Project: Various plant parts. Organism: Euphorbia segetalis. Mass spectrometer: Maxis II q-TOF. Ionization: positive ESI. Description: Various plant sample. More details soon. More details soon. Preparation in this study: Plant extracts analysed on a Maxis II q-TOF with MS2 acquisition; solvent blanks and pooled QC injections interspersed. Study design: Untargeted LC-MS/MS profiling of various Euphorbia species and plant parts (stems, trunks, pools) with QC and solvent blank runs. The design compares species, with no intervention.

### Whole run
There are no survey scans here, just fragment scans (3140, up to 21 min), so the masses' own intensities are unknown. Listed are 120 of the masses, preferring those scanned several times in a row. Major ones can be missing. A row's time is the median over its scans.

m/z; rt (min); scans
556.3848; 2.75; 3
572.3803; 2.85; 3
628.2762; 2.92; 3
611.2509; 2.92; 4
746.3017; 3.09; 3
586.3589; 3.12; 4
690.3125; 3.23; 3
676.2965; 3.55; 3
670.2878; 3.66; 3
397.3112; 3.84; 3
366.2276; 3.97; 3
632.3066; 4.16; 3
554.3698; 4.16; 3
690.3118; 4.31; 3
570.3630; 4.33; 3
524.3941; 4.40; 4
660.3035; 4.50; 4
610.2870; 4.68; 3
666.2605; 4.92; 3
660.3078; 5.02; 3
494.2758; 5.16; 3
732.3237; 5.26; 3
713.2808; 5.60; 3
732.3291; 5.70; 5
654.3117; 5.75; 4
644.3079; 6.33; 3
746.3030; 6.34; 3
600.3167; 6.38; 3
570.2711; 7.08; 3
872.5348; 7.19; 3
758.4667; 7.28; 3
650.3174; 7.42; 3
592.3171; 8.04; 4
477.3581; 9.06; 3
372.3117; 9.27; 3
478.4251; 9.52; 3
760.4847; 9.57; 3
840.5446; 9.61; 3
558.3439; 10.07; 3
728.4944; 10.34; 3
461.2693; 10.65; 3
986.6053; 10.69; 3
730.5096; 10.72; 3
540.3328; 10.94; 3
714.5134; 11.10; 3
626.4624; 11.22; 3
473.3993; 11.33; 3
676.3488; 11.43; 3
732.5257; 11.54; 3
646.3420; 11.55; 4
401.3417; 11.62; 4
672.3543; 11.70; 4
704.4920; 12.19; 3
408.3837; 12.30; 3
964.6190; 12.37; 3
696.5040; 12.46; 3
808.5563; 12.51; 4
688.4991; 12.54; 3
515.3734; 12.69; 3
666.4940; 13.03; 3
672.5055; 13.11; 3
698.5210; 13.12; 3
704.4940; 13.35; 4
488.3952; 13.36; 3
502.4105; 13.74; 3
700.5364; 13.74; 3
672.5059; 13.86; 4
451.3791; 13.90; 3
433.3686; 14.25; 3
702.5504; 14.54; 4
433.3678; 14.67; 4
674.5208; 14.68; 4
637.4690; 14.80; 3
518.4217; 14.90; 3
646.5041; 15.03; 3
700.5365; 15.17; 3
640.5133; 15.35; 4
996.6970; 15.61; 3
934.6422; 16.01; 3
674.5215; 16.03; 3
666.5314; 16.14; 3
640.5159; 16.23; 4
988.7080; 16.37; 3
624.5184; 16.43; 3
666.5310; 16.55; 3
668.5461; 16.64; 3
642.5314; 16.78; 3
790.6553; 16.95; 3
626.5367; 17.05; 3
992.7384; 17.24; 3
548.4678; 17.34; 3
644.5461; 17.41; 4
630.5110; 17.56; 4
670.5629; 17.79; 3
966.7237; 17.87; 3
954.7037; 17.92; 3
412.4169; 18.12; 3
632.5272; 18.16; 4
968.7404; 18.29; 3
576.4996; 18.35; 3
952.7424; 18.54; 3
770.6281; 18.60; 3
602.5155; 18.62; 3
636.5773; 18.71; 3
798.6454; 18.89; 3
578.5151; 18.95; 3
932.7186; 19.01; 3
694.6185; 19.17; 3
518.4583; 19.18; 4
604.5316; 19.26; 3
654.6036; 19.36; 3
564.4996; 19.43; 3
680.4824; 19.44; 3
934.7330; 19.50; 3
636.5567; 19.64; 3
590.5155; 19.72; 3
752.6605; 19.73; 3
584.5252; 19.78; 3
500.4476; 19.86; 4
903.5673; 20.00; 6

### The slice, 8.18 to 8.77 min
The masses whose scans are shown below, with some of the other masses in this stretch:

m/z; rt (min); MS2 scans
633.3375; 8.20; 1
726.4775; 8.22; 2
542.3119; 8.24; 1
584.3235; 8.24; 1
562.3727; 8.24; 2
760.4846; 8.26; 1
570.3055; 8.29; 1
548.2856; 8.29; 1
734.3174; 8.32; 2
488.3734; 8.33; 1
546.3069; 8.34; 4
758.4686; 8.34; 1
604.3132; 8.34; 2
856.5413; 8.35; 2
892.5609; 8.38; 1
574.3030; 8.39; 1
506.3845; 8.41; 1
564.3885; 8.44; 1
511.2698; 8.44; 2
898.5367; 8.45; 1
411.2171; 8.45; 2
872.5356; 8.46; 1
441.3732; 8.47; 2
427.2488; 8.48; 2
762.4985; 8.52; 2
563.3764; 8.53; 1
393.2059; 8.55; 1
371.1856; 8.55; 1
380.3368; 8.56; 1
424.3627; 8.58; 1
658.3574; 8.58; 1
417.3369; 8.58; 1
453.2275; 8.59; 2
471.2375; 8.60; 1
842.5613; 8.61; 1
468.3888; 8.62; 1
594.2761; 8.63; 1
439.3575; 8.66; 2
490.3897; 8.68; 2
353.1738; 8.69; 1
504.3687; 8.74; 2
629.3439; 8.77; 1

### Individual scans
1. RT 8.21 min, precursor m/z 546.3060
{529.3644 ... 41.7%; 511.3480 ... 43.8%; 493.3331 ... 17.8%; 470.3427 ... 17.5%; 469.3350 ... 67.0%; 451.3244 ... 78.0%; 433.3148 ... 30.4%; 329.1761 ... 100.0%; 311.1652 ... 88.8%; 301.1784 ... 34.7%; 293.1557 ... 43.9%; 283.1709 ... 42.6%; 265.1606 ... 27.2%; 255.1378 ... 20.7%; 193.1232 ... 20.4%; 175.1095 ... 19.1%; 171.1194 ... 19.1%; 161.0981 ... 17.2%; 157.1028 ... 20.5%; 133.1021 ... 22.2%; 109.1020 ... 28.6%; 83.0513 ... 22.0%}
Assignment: Composition C30H44NO8+; not identified further. A better scan would help confirm this.

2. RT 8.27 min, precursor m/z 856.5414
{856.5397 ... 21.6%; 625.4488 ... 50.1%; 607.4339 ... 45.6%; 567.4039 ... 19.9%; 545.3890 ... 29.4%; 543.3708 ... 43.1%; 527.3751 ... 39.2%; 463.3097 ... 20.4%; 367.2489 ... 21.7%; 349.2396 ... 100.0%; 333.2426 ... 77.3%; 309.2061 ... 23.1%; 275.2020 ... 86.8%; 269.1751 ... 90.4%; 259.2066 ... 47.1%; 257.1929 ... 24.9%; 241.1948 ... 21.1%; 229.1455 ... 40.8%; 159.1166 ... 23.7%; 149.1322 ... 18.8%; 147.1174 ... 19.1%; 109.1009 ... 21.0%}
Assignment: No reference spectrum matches. No formula scored well. Small ions: 159.1166 C12H15+, 149.1322 C11H17+, 109.1009 C8H13+.

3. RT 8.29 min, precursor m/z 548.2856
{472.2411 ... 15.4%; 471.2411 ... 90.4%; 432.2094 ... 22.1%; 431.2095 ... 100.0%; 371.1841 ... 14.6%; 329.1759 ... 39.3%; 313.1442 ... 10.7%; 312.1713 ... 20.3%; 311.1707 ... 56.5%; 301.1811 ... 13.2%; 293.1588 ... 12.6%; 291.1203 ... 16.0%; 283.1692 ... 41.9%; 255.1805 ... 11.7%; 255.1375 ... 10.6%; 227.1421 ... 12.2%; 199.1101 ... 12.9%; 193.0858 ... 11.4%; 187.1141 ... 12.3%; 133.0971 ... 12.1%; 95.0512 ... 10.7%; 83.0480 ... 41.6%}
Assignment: Composition C29H42NO9+; not identified further. (p = 0.98).
Assigned peaks: 431.2095 = C27H29NO4+• | 371.1841 = C22H27O5+ | 311.1707 = C13H27O8+ | 301.1811 = C22H23N+• | 293.1588 = C13H25O7+ | 283.1692 = C19H23O2+ | 255.1375 = C17H19O2+ | 227.1421 = C16H19O+ | 193.0858 = C11H13O3+ | 83.0480 = C5H7O+

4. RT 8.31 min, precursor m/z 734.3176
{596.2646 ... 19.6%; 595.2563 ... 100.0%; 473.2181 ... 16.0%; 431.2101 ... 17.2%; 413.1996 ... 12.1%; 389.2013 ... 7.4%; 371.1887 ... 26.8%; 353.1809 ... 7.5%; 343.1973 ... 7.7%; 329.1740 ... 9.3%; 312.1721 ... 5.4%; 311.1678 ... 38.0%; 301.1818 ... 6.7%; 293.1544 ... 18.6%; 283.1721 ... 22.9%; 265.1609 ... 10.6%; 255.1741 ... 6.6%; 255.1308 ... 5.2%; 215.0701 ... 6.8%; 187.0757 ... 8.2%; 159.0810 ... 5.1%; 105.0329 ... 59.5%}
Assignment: Composition C40H48NO12+; not identified further. (p = 1.00).
Assigned peaks: 596.2646 = C36H38NO7+ | 595.2563 = C36H37NO7+• | 431.2101 = C17H35O12+ | 413.1996 = C17H33O11+ | 389.2013 = C15H33O11+ | 371.1887 = C15H31O10+ | 353.1809 = C15H29O9+ | 329.1740 = C20H25O4+ | 255.1741 = C18H23O+ | 215.0701 = C13H11O3+ | 187.0757 = C12H11O2+ | 159.0810 = C11H11O+ | 105.0329 = C7H5O+

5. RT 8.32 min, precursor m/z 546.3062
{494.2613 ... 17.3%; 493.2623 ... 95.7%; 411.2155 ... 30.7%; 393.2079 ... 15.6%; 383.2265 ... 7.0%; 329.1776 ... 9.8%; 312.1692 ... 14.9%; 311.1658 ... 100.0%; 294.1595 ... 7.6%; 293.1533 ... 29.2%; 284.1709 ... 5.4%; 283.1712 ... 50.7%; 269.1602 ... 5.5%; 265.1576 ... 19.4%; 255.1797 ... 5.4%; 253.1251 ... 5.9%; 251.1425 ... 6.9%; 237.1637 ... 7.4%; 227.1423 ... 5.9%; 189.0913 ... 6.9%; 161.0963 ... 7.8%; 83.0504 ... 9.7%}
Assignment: Ion C30H44NO8+, likely [M+NH4]+ of C30H40O8; structure open.

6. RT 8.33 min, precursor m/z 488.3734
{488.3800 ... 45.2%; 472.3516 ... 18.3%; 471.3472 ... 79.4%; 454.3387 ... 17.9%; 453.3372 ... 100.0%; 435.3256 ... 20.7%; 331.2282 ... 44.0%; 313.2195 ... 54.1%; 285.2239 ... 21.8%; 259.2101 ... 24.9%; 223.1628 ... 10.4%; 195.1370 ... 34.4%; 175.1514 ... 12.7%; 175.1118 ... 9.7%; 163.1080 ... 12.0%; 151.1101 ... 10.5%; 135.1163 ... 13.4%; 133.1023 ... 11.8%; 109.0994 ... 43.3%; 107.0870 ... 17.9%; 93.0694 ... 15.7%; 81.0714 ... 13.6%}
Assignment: Composition C30H50NO4+; not identified further. A better scan would help confirm this.

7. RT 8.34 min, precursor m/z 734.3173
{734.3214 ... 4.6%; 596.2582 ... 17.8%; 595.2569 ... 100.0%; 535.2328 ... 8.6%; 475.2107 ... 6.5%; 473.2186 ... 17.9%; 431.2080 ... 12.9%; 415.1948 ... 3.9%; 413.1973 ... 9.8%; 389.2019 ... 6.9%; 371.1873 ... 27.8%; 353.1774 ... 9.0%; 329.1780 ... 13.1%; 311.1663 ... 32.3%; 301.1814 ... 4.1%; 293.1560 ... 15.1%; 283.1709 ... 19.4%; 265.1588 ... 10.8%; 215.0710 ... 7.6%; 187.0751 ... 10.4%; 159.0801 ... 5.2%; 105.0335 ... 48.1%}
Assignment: Composition C40H48NO12+; not identified further. (p = 1.00).
Assigned peaks: 734.3214 = C40H48NO12+ (precursor) | 595.2569 = C36H37NO7+• | 535.2328 = C31H35O8+ | 475.2107 = C29H31O6+ | 473.2186 = C29H31NO5+• | 431.2080 = C27H29NO4+• | 389.2019 = C15H33O11+ | 371.1873 = C25H25NO2+• | 329.1780 = C23H23NO+• | 311.1663 = C23H21N+• | 265.1588 = C19H21O+ | 187.0751 = C12H11O2+ | 159.0801 = C11H11O+ | 105.0335 = C7H5O+

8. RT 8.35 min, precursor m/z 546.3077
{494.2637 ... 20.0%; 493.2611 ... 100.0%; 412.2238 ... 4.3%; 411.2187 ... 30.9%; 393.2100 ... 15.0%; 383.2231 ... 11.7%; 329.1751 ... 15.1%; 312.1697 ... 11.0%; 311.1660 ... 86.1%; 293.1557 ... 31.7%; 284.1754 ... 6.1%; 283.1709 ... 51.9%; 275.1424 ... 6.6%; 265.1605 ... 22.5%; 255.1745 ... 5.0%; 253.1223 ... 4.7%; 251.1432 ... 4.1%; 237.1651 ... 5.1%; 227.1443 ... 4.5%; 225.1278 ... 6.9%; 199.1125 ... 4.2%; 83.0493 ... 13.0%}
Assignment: Composition C30H44NO8+; not identified further.

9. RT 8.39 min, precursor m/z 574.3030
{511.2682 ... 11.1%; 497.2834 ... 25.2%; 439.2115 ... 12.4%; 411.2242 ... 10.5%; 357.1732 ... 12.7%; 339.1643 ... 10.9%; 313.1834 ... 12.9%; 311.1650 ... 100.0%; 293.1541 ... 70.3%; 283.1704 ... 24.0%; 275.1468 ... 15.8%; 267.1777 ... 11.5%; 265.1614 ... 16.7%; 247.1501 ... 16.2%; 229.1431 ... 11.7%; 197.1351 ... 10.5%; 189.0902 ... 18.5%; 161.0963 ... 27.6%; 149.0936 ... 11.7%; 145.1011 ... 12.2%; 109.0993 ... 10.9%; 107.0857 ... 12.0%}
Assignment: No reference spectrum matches. Tentative formulas, best first: C26H49NNaO9S+, score 0.10. Small ions: 145.1011 C11H13+, 107.0857 C8H11+.

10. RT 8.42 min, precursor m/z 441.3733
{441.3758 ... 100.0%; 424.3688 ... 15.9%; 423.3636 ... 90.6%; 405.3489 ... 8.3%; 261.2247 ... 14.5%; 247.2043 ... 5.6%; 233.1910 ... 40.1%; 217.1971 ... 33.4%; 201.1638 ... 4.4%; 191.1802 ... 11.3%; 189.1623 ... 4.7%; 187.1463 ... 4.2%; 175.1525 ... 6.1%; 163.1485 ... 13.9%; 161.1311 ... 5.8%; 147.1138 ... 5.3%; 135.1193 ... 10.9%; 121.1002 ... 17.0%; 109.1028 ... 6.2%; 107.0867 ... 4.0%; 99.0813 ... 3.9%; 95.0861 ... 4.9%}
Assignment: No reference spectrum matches. No formula scored well. Small ions: 163.1485 C12H19+.

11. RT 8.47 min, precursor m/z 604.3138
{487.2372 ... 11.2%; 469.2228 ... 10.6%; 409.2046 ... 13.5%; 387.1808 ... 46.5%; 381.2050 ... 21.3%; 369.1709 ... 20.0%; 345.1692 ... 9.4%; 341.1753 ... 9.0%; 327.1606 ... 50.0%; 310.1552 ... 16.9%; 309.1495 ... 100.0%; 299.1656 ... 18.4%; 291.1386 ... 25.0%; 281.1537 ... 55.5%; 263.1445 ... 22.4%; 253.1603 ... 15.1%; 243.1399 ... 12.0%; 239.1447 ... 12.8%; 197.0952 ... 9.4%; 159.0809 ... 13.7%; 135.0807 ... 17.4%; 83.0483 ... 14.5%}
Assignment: Composition C32H46NO10+; not identified further. (p = 0.99).
Assigned peaks: 469.2228 = C27H33O7+ | 409.2046 = C18H33O10+ | 387.1808 = C22H27O6+ | 381.2050 = C24H29O4+ | 345.1692 = C20H25O5+ | 341.1753 = C21H25O4+ | 327.1606 = C23H21NO+• | 309.1495 = C23H19N+• | 299.1656 = C22H21N+• | 291.1386 = C20H19O2+ | 281.1537 = C19H21O2+ | 197.0952 = C14H13O+ | 159.0809 = C11H11O+ | 135.0807 = C9H11O+ | 83.0483 = C5H7O+

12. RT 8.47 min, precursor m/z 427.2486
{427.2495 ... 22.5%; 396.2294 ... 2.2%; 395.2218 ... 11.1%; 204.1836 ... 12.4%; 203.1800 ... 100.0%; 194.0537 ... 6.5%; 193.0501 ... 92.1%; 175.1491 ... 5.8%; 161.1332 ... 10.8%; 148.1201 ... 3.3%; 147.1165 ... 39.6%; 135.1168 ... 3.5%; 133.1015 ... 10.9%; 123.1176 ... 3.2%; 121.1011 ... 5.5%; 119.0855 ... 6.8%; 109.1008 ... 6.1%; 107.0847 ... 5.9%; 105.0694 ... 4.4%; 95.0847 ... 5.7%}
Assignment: Composition C26H35O5+; not identified further.

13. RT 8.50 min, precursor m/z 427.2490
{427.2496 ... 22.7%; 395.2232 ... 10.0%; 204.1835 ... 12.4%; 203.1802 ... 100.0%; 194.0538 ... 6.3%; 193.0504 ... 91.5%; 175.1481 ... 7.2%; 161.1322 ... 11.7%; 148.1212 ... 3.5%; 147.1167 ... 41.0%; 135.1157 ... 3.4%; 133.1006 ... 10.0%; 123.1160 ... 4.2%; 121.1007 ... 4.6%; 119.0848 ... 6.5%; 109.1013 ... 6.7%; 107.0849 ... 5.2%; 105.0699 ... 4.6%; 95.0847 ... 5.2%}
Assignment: Composition C26H35O5+; not identified further.

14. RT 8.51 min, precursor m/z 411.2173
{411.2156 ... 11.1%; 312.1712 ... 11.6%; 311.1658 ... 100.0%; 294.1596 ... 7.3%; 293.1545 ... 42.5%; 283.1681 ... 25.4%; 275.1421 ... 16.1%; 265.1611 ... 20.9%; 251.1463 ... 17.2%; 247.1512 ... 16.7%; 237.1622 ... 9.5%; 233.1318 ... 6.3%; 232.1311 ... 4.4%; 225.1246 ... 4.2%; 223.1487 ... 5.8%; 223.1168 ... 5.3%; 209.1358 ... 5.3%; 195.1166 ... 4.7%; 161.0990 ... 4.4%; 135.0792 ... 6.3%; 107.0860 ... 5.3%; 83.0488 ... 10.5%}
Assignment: Ion formula probably C25H31O5+.

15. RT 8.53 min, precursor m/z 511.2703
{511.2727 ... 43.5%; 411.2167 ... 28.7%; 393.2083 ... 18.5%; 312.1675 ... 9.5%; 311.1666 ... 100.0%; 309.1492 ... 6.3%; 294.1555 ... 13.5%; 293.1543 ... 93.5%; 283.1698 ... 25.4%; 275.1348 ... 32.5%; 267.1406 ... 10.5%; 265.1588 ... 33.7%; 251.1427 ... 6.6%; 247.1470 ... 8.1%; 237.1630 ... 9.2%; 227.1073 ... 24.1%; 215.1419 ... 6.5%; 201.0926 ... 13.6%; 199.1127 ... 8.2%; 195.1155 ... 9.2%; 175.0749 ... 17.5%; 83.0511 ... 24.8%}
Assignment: Ion C30H39O7+, likely [M+H]+ of C30H38O7; structure open.

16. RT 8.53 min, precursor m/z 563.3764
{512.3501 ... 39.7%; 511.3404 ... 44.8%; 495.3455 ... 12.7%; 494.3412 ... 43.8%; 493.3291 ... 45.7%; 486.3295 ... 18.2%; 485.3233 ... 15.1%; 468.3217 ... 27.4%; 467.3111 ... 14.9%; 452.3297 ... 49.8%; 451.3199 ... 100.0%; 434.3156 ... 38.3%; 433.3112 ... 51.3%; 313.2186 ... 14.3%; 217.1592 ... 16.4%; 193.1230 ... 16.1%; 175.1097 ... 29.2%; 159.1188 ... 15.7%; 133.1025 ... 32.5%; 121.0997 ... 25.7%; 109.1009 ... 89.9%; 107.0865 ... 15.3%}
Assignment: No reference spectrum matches. No formula scored well. Small ions: 109.1009 C8H13+.

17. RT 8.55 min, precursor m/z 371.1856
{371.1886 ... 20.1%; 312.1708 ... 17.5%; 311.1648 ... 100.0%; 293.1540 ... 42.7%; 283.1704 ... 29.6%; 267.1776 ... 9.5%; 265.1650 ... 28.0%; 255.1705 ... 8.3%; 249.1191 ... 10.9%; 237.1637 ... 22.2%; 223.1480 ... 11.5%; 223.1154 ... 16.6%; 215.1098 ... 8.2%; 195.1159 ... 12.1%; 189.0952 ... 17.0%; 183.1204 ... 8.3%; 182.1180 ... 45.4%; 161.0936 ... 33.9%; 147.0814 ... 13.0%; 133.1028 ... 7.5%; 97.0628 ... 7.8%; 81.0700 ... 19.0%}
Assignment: Composition C22H27O5+; not identified further.

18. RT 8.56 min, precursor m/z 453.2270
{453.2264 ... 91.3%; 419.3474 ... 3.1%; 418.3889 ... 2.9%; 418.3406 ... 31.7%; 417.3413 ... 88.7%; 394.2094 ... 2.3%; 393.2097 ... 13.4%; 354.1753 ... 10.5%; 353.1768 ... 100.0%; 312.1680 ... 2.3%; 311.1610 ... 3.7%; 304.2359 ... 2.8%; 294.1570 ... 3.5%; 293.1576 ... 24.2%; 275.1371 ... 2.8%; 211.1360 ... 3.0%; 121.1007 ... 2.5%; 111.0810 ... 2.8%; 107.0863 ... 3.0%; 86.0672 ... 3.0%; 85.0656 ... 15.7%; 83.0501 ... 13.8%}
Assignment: Ion formula probably C27H33O6+. Another ion of the same compound would help confirm this.

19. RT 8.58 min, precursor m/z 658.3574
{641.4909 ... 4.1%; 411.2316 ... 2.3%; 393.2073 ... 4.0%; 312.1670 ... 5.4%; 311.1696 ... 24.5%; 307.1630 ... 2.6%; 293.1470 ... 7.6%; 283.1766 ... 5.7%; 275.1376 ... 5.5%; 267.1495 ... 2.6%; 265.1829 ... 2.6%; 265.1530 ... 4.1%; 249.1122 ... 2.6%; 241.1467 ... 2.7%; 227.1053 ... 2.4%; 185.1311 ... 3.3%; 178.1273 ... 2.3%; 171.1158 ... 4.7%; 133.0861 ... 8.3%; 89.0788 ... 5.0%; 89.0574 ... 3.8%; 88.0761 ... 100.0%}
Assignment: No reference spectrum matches. No formula scored well. Small ions: 88.0761 C4H10NO+.

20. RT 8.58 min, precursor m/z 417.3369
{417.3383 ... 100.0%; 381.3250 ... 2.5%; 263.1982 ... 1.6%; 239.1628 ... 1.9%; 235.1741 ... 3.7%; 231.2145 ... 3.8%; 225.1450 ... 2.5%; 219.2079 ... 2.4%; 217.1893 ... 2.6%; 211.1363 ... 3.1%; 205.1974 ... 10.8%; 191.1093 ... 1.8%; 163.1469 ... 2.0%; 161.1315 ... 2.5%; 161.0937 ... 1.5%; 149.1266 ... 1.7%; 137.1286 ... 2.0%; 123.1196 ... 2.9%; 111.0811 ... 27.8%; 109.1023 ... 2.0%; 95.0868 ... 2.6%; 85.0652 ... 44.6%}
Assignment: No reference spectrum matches. No formula scored well. Small ions: 161.1315 C12H17+, 85.0652 C5H9O+.

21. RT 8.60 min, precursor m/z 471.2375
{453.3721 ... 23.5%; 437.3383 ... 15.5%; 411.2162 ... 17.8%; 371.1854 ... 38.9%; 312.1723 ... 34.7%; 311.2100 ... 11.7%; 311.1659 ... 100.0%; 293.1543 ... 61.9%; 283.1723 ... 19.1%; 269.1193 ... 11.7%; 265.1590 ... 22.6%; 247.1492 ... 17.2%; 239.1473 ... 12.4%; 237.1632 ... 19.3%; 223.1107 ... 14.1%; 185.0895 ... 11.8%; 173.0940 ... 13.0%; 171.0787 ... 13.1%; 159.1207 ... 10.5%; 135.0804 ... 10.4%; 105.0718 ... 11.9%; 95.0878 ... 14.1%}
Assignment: Ion formula probably C27H35O7+.

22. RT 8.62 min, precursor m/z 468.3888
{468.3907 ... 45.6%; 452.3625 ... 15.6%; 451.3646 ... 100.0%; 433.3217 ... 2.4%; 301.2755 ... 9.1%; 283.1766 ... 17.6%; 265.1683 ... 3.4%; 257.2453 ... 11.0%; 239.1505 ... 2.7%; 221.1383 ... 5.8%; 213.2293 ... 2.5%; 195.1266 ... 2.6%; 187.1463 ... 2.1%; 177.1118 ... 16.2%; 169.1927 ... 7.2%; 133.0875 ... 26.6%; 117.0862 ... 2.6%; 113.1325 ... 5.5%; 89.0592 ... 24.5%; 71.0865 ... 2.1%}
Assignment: Ion formula probably C24H54NO7+. The call may need more than this one scan.

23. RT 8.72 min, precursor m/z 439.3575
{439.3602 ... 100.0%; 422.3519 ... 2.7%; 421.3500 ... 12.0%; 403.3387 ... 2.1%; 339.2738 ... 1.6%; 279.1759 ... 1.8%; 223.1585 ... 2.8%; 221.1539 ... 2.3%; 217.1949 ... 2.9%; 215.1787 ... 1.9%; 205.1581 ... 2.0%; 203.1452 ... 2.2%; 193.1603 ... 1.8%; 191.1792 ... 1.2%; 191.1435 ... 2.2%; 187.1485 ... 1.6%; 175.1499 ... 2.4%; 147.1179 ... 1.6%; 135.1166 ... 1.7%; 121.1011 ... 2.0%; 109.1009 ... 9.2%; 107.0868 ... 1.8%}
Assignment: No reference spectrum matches. No formula scored well. Small ions: 135.1166 C10H15+, 109.1009 C8H13+.

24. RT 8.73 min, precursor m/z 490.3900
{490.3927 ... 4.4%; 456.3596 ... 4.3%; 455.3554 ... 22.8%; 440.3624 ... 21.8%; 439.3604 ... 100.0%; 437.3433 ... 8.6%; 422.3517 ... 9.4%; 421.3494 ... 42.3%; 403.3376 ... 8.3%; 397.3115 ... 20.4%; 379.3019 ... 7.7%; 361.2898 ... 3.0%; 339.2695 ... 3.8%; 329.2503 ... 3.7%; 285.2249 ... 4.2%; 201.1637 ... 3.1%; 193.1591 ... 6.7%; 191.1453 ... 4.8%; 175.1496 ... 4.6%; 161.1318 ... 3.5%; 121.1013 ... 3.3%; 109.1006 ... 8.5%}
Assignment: Composition C30H52NO4+; not identified further. Another ion of the same compound would help confirm this.

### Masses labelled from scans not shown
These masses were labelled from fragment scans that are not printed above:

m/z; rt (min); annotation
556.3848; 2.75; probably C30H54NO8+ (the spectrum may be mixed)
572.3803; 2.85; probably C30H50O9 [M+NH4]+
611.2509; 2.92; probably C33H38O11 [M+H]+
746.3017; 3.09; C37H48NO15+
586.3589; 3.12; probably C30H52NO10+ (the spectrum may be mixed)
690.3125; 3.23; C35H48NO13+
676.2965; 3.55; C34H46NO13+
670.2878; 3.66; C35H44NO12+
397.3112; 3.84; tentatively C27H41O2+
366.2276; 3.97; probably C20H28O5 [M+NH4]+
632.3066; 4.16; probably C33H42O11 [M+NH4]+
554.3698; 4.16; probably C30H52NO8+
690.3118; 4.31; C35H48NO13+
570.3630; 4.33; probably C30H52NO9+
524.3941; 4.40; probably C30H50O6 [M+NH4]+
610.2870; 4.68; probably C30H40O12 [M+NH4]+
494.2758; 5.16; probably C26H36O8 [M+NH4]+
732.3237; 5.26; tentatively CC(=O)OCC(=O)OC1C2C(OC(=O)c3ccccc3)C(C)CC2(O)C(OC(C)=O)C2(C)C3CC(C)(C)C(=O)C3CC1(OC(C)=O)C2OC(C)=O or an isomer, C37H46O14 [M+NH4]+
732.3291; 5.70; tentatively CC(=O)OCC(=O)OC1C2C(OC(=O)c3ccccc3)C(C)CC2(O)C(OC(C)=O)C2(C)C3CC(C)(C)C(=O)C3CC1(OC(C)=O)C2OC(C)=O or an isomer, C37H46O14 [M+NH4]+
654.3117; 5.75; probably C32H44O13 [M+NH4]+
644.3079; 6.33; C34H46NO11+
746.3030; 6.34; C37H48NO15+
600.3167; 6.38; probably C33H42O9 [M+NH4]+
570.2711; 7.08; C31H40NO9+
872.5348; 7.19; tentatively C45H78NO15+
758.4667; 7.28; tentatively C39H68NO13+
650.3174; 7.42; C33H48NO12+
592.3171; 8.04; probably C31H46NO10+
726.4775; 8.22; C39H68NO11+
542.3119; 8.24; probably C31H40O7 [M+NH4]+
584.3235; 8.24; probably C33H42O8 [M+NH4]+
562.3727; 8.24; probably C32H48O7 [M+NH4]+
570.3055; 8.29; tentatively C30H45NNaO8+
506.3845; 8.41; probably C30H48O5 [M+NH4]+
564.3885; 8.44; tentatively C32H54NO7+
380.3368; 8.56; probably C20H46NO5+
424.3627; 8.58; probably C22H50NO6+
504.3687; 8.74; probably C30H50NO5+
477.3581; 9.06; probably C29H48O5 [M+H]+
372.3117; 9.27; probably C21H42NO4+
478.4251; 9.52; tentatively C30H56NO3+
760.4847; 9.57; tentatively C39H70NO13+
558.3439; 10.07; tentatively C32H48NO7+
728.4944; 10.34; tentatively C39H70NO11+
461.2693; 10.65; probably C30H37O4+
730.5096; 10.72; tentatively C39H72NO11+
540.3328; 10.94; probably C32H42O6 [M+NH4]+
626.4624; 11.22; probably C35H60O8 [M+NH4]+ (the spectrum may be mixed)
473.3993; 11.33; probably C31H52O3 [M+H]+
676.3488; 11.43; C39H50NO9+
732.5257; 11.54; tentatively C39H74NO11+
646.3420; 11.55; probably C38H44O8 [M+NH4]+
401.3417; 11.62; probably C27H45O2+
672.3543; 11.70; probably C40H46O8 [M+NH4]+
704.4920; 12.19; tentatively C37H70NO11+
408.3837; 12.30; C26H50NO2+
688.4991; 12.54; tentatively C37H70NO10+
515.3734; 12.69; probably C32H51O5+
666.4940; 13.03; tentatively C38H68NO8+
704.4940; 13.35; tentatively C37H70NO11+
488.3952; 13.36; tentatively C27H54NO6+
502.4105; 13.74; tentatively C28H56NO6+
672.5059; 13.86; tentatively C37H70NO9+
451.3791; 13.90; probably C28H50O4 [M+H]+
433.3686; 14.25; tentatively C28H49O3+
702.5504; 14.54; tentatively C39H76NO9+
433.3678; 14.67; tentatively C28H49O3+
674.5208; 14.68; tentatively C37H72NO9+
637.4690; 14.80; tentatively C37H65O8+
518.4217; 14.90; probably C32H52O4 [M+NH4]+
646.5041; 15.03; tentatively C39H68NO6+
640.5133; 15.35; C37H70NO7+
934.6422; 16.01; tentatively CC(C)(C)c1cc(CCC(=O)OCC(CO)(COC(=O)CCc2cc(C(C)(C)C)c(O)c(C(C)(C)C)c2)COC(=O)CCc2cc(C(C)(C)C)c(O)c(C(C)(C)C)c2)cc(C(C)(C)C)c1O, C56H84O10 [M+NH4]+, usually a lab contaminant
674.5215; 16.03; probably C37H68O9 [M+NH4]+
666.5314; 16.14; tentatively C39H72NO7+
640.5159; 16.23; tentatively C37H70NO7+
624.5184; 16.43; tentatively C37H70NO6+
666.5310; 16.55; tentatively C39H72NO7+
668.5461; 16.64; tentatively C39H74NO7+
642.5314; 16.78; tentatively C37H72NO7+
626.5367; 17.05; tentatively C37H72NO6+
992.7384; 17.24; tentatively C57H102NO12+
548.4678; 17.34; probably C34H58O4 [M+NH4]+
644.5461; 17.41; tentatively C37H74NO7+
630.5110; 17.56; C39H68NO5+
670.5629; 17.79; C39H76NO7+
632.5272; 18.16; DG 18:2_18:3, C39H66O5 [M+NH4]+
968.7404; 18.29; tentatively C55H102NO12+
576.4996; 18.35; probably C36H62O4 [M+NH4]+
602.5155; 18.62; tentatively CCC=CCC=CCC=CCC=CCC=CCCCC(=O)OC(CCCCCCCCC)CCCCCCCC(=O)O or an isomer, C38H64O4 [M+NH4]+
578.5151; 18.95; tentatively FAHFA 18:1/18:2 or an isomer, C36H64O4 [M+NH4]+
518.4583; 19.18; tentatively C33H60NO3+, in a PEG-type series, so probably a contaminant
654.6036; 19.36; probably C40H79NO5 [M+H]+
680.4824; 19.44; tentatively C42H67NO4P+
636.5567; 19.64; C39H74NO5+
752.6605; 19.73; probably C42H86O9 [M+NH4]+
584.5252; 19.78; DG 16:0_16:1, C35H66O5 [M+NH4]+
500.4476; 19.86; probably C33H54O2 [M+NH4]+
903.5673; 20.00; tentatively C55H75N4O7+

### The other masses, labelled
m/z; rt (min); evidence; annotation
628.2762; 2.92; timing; probably [M+NH4]+ of the molecule that gives 611.2509 (C33H38O11)
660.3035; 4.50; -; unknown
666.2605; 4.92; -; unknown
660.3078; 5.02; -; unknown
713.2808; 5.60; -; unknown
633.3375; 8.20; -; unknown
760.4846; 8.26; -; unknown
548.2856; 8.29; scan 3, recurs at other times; C29H42NO9+ (perhaps background, or a peak's tail)
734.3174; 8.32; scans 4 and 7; C40H48NO12+
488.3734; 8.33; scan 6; probably C30H50NO4+
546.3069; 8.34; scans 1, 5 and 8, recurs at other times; probably C30H40O8 [M+NH4]+ (perhaps background, or a peak's tail)
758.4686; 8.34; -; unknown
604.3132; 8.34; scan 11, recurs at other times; C32H46NO10+ (perhaps background, or a peak's tail)
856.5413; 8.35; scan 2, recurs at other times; unknown (perhaps background, or a peak's tail)
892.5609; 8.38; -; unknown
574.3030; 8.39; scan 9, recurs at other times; unknown (perhaps background, or a peak's tail)
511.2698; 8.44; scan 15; probably C30H38O7 [M+H]+
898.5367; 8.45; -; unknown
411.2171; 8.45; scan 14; tentatively C25H31O5+
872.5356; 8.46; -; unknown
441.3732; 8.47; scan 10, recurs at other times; unknown (perhaps background, or a peak's tail)
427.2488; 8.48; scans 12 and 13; probably C26H35O5+
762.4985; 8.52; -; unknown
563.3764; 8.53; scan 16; unknown
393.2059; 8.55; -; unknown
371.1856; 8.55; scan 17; probably C22H27O5+
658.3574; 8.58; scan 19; unknown
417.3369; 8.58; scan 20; unknown
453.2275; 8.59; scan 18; tentatively C27H33O6+
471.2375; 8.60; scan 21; tentatively C27H35O7+
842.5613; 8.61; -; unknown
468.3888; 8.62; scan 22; tentatively C24H54NO7+
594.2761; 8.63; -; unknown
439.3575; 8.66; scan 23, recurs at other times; unknown (perhaps background, or a peak's tail)
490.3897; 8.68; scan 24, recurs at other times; probably C30H52NO4+ (perhaps background, or a peak's tail)
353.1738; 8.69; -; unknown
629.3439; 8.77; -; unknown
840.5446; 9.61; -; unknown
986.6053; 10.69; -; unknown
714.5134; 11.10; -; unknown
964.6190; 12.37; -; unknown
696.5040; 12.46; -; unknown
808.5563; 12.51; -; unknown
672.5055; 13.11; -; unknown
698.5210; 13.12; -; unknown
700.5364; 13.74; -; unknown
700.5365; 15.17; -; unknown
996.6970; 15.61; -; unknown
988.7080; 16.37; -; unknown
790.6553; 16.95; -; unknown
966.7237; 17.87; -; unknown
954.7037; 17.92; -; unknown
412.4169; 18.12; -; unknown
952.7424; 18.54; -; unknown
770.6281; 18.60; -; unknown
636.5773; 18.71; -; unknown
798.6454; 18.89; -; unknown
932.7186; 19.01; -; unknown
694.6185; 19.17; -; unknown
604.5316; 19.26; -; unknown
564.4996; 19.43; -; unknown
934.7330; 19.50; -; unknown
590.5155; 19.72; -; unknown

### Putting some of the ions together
- At 2.92 min, 2 masses probably come from one molecule, C33H38O11: 611.2509 [M+H]+ and 628.2762 [M+NH4]+.